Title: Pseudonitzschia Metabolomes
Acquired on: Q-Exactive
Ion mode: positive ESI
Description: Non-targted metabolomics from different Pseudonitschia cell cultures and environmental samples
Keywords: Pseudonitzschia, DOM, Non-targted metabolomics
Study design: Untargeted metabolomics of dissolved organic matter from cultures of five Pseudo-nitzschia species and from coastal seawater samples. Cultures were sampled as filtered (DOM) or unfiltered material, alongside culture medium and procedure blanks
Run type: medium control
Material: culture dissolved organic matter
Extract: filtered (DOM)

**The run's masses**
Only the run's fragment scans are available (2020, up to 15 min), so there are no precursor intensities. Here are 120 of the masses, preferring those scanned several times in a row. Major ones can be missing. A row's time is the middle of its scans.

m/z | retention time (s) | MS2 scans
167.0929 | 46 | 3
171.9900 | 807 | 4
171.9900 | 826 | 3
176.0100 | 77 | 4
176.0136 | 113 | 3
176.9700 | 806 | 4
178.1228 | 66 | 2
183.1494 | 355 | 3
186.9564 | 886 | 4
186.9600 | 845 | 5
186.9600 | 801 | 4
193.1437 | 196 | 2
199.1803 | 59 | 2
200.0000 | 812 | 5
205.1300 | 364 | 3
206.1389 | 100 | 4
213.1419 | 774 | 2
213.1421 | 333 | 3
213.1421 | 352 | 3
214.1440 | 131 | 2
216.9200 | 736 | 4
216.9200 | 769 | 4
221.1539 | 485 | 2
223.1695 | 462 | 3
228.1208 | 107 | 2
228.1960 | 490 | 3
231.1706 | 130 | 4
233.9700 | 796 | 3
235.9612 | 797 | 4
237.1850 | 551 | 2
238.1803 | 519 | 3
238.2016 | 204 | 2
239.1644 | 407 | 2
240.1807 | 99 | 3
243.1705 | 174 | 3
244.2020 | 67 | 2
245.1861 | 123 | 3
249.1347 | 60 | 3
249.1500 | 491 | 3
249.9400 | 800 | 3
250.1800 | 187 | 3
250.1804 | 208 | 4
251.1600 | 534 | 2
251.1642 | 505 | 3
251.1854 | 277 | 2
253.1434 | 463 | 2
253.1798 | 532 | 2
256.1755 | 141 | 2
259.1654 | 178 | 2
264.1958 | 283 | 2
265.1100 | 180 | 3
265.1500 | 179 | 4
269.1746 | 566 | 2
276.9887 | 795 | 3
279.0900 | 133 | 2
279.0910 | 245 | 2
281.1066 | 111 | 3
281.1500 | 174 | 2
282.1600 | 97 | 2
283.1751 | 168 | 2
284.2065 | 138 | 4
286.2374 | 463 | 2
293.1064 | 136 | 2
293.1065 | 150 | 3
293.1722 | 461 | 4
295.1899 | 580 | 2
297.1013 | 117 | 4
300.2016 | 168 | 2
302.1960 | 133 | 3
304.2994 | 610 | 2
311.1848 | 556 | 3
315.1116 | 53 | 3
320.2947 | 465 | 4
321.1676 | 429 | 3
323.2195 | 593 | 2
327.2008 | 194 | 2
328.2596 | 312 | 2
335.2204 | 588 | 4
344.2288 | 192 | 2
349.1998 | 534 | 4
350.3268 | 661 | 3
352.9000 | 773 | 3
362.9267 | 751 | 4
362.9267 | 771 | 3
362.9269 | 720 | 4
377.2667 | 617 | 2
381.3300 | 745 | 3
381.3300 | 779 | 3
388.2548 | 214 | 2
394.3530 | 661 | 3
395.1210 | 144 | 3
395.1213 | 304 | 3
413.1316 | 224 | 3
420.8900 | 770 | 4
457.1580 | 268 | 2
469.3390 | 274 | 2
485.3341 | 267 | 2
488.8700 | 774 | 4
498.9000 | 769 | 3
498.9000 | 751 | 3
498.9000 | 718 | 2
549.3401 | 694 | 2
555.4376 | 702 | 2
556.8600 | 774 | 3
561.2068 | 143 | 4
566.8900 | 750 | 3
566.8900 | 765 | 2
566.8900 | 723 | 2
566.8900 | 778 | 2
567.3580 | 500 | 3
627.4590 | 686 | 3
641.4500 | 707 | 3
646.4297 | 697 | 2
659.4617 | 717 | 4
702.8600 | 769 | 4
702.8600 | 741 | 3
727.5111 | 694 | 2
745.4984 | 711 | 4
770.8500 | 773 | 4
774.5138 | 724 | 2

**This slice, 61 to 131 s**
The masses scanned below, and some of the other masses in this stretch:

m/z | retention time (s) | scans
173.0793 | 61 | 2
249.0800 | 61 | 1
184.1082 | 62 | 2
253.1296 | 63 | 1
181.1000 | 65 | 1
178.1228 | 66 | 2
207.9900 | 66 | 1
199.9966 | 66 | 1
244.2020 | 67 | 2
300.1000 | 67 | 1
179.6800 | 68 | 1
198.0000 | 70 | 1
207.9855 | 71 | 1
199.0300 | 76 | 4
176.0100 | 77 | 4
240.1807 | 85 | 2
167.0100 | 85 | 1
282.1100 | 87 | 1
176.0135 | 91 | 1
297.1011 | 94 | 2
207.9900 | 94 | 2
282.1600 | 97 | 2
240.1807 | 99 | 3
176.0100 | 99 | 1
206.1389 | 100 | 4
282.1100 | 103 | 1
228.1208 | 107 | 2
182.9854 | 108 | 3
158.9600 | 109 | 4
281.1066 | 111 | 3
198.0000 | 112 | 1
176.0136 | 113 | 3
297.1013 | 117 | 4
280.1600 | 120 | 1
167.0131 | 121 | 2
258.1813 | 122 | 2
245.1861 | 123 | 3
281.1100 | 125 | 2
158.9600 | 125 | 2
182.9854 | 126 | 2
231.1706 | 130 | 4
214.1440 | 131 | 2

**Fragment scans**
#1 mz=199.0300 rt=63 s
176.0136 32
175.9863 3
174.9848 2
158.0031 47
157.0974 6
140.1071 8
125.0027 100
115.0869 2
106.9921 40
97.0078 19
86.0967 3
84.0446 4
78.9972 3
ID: Unassigned.

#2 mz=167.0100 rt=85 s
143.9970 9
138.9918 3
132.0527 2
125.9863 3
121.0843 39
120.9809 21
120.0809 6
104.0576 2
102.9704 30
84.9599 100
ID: Reads as calcium adduct ion (CaC3H8N2O2Na+). This scan alone may not settle the call. (p = 0.84)

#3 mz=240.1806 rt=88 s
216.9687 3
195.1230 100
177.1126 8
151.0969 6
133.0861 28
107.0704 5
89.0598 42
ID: Likely 3,6,9,12-Tetraoxatetradecan-1-ol, CCOCCOCCOCCOCCO (C10H22O5, [M+NH4]+). (p = 0.73).
Annotated peaks:
  195.1230 C8H19O5+
  177.1126 C8H17O4+
  151.0969 C6H15O4+ (piece *OCCOCCOCCO)
  107.0704 C4H11O3+ (piece *OCCOCCO)
  89.0598 C4H9O2+
Chance of each structure for C10H22O5 [M+NH4]+:
  3,6,9,12-Tetraoxatetradecan-1-ol, CCOCCOCCOCCOCCO: 0.73
  other: 0.27

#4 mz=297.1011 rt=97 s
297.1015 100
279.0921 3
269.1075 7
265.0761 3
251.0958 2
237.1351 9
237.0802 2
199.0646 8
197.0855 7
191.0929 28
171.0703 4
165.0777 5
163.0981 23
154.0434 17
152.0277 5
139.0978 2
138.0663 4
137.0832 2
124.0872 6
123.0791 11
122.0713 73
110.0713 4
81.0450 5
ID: Likely formula C12H16N4O3S ([M+H]+, ion C12H17N4O3S+). (p = 0.73).
Annotated peaks:
  297.1015 C12H17N4O3S+ precursor
  279.0921 C12H15N4O2S+
  269.1075 C11H17N4O2S+
  265.0761 C11H13N4O2S+
  237.1351 C11H17N4O2+
  199.0646 C7H11N4OS+
  197.0855 C8H13N4S+
  191.0929 C9H11N4O+
  171.0703 C6H11N4S+
  165.0777 C7H9N4O+
  163.0981 C8H11N4+
  154.0434 C6H8N3S+
  152.0277 C6H6N3S+
  138.0663 C6H8N3O+
  124.0872 C6H10N3+
  123.0791 C6H9N3+•
  122.0713 C6H8N3+
  110.0713 C5H8N3+
  81.0450 C4H5N2+

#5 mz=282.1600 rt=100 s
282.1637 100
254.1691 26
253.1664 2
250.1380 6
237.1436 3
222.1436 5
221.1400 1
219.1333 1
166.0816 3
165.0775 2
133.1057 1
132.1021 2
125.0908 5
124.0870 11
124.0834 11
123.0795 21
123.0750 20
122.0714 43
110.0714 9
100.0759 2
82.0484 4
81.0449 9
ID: Small ions: 132.1021 C6H14NO2+, 124.0870 C6H10N3+, 122.0714 C6H8N3+, 110.0714 C5H8N3+, 81.0449 C4H5N2+. Commonly read as 110.0714 (histidine immonium), though other structures fit.

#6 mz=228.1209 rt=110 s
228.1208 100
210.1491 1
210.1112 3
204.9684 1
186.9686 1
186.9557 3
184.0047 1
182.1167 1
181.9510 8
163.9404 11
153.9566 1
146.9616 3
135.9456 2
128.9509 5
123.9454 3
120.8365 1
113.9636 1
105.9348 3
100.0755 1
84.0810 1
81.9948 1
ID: The ion is C9H19NNaO4+. This ion alone may not settle the call.

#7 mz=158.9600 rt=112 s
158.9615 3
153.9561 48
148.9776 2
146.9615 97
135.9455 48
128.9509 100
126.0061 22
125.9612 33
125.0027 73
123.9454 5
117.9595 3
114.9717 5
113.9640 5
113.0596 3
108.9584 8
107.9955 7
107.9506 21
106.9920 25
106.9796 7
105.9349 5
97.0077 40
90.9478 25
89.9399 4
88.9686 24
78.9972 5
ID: Reads as inorganic or metal-containing ion. (p = 0.80)

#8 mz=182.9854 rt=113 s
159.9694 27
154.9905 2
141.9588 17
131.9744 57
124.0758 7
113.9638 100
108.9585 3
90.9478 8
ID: Reads as inorganic or metal-containing ion. (p = 0.80)

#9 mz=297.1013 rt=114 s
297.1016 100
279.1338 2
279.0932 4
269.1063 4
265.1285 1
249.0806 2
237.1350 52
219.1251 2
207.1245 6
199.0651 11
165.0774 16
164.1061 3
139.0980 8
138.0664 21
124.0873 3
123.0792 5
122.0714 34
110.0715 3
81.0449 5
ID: Best ion formula, uncertain: C12H17N4O3S+. This scan alone may not settle the call. (p = 0.71).
Annotated peaks:
  297.1016 C12H17N4O3S+ precursor
  269.1063 C11H17N4O2S+
  249.0806 C11H13N4OS+
  237.1350 C11H17N4O2+
  207.1245 C10H15N4O+
  199.0651 C7H11N4OS+
  165.0774 C7H9N4O+
  139.0980 C6H11N4+
  138.0664 C6H8N3O+
  124.0873 C6H10N3+
  123.0792 C6H9N3+•
  122.0714 C6H8N3+
  110.0715 C5H8N3+
  81.0449 C4H5N2+

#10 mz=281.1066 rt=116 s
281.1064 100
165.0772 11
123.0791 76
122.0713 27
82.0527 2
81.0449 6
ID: Tentatively Cc1ncc(Cn2c(C)c(CCO)sc2=O)c(N)n1 (C12H16N4O2S, [M+H]+). (p = 0.66).
Annotated peaks:
  281.1064 C12H17N4O2S+ precursor
  165.0772 C7H9N4O+
  123.0791 C6H9N3+•
  122.0713 C6H8N3+
  81.0449 C4H5N2+
Chance of each structure for C12H16N4O2S [M+H]+:
  Cc1ncc(Cn2c(C)c(CCO)sc2=O)c(N)n1: 0.66
  other: 0.34

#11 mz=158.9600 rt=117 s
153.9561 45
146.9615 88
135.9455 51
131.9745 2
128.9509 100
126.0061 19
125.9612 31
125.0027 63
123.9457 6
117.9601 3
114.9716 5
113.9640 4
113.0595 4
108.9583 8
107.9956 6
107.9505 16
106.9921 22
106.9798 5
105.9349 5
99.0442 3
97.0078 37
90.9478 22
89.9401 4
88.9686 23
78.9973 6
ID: Reads as inorganic or metal-containing ion. This scan alone may not settle the call. (p = 0.78)

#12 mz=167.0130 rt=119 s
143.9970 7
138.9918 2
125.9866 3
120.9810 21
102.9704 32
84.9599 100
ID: Reads as inorganic or metal-containing ion. (p = 0.80)

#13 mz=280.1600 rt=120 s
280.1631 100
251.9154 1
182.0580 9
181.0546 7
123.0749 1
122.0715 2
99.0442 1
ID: Small ions: 122.0715 C6H8N3+.

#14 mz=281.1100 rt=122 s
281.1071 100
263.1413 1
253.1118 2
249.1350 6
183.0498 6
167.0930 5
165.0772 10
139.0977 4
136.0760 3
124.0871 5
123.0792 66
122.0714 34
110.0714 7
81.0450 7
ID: Tentative formulas, best first: C8H17N4O7+, score 0.38. Small ions: 136.0760 C8H10NO+, 81.0450 C4H5N2+.

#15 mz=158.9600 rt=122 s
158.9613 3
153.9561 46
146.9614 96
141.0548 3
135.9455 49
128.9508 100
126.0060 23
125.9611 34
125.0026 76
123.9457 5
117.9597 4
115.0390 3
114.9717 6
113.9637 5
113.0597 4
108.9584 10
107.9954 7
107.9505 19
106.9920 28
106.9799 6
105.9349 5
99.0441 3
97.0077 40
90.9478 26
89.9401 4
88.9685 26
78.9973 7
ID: Reads as inorganic or metal-containing ion. This scan alone may not settle the call. (p = 0.78)

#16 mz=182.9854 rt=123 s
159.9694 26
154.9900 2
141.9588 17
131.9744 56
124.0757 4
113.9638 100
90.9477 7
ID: Reads as inorganic or metal-containing ion. This scan alone may not settle the call. (p = 0.78)

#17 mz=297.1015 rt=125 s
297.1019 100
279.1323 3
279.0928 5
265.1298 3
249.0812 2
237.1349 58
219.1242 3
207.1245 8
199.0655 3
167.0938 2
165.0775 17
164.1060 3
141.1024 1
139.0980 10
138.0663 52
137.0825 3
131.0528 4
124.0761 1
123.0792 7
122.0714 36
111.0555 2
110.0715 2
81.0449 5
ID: Best ion formula, uncertain: C12H17N4O3S+. This scan alone may not settle the call. (p = 0.69).
Annotated peaks:
  297.1019 C12H17N4O3S+ precursor
  265.1298 C12H17N4O3+
  237.1349 C11H17N4O2+
  219.1242 C11H15N4O+
  207.1245 C10H15N4O+
  199.0655 C7H11N4OS+
  167.0938 C7H11N4O+
  165.0775 C7H9N4O+
  139.0980 C6H11N4+
  138.0663 C6H8N3O+
  137.0825 C6H9N4+
  131.0528 C6H11OS+
  123.0792 C6H9N3+•
  122.0714 C6H8N3+
  81.0449 C4H5N2+

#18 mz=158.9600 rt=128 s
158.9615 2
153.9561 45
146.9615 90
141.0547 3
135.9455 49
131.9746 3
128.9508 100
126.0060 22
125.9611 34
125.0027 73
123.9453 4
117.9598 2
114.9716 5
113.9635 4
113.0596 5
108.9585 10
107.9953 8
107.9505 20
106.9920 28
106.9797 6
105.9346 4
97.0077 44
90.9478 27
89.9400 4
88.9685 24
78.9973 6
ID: Reads as inorganic or metal-containing ion. (p = 0.80)

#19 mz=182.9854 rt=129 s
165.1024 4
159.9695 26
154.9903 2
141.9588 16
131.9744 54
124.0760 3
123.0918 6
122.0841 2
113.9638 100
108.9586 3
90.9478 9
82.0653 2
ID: Reads as inorganic or metal-containing ion. This scan alone may not settle the call. (p = 0.78)

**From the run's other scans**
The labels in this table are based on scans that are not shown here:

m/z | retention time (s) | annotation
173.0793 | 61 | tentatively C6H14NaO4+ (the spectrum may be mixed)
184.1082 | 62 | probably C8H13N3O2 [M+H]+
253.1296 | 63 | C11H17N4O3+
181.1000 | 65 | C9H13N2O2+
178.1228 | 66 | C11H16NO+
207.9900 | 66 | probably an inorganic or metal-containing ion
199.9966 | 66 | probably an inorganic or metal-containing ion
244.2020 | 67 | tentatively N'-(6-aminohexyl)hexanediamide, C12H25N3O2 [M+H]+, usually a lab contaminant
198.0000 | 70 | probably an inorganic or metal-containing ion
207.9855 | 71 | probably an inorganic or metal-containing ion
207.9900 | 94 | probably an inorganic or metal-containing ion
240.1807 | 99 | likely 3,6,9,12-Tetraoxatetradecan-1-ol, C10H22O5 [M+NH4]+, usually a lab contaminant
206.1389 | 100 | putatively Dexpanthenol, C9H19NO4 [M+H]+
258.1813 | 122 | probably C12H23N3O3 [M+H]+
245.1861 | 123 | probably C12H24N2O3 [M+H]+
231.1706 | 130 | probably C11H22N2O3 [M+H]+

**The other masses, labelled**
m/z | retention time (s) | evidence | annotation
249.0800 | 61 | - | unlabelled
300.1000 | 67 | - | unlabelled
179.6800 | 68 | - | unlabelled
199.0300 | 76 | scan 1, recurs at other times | unlabelled (perhaps background, or a peak's tail)
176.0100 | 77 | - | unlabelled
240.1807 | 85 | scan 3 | likely 3,6,9,12-Tetraoxatetradecan-1-ol, C10H22O5 [M+NH4]+, usually a lab contaminant
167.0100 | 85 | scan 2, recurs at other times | probably a calcium adduct ion (perhaps background, or a peak's tail)
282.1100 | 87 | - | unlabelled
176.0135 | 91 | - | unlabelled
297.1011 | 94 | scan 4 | probably C12H16N4O3S [M+H]+
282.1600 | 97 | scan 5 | unlabelled
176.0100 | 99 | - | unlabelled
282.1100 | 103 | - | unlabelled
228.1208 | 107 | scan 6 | probably C9H19NNaO4+
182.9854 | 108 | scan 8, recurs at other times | probably an inorganic or metal-containing ion (perhaps background, or a peak's tail)
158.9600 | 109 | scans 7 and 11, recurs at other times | probably an inorganic or metal-containing ion (perhaps background, or a peak's tail)
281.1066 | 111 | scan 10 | tentatively Cc1ncc(Cn2c(C)c(CCO)sc2=O)c(N)n1, C12H16N4O2S [M+H]+
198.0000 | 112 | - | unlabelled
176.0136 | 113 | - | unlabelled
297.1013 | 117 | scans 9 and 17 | tentatively C12H17N4O3S+
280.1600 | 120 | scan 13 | unlabelled
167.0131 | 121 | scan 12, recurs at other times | probably an inorganic or metal-containing ion (perhaps background, or a peak's tail)
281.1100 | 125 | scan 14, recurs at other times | unlabelled (perhaps background, or a peak's tail)
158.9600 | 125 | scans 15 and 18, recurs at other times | probably an inorganic or metal-containing ion (perhaps background, or a peak's tail)
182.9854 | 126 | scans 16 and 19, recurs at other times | probably an inorganic or metal-containing ion (perhaps background, or a peak's tail)
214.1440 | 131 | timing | probably [M+H-NH3]+ of the molecule that gives 231.1706 (C11H22N2O3)

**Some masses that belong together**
- At 130 s, 2 masses probably come from one molecule, C11H22N2O3: 231.1706 [M+H]+ and 214.1440 [M+H-NH3]+.